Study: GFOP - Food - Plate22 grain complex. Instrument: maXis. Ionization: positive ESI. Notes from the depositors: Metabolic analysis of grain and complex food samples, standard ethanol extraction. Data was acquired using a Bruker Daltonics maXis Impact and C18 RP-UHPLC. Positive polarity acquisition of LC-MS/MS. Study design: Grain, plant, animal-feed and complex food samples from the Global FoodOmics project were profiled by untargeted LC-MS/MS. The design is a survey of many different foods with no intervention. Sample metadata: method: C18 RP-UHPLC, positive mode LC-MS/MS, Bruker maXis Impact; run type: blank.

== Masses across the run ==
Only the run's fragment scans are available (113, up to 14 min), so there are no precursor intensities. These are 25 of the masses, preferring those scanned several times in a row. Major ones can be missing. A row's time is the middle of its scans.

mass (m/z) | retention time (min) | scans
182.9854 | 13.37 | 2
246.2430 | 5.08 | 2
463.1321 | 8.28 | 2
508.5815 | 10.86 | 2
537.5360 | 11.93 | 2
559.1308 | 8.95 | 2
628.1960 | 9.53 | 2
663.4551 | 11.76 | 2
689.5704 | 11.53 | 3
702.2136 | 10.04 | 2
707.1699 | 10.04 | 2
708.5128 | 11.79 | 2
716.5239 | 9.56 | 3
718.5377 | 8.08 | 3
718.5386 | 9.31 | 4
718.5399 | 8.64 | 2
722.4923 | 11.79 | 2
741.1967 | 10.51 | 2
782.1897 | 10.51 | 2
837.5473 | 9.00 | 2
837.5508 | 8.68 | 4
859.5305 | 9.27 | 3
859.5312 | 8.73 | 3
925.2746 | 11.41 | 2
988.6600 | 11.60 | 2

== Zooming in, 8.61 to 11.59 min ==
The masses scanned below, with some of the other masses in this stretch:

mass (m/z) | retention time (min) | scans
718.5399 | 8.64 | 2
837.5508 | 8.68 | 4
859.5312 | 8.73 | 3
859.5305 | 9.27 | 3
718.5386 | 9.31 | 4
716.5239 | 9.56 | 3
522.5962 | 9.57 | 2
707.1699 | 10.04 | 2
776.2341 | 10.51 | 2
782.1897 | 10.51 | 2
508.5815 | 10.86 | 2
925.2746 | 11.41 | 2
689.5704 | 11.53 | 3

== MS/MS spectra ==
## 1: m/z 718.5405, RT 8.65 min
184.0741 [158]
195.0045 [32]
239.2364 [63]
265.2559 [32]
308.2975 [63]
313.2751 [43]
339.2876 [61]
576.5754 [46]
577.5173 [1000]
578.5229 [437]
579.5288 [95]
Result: Composition C39H77NO8P+; not identified further. Likely class: Glycerophospholipids. A better scan would help confirm this.
Assigned peaks: 577.5173 C37H69O4+ (C2H8NO4P lost); 313.2751 C19H37O3+; 239.2364 C16H31O+; 184.0741 C5H15NO4P+

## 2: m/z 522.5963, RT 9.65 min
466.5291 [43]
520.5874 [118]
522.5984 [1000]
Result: Tentative composition C36H76N+. A better scan would help confirm this.

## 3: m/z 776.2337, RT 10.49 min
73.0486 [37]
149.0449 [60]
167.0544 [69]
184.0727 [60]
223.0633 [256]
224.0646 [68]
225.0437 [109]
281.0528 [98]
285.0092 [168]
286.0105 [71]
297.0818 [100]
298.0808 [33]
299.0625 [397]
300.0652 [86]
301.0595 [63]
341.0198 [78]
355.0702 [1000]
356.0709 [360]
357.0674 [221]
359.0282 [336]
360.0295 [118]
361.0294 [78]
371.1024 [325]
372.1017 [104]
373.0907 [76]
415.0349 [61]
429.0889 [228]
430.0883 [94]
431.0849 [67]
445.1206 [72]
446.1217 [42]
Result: Likely siloxane background ion.

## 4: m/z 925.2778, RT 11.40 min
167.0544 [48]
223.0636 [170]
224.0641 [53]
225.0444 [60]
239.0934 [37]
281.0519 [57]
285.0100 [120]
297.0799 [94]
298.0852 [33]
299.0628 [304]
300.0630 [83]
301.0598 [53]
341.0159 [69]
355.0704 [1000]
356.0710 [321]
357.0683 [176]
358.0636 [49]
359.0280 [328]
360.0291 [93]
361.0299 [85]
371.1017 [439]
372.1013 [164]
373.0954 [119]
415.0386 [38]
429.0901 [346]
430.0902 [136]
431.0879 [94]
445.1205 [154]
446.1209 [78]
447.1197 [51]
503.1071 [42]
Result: Likely siloxane background ion.

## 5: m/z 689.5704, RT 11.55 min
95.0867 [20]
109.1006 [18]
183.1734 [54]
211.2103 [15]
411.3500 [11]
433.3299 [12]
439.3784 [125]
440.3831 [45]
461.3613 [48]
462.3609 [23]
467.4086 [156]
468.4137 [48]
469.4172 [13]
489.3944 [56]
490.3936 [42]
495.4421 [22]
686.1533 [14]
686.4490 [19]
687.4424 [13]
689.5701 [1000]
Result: Likely formula C41H78O6 ([M+Na]+, ion C41H78NaO6+). Likely class: Glycerolipids. A better scan would help confirm this.
Assigned peaks: 689.5701 C41H78NaO6+ (precursor); 495.4421 C31H59O4+ (C10H19NaO2 lost); 461.3613 C27H50NaO4+; 439.3784 C27H51O4+; 433.3299 C25H46NaO4+; 183.1734 C12H23O+; 109.1006 C8H13+

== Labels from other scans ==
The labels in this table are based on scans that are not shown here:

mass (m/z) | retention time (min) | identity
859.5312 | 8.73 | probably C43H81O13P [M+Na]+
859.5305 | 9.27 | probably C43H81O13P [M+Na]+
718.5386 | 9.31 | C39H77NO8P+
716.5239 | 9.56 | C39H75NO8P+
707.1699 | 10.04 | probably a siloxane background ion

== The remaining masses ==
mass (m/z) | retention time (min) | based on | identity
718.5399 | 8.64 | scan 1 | probably C39H77NO8P+
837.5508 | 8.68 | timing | probably [M+H]+ of the molecule that gives 859.5312 (C43H81O13P)
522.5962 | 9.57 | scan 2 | tentatively C36H76N+
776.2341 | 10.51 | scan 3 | probably a siloxane background ion
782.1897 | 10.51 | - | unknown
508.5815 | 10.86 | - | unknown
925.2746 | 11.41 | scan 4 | probably a siloxane background ion
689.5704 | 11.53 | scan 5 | probably C41H78O6 [M+Na]+

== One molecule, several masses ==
- At 8.73 min, 2 masses probably come from one molecule, C43H81O13P: 859.5312 [M+Na]+ and 837.5508 [M+H]+.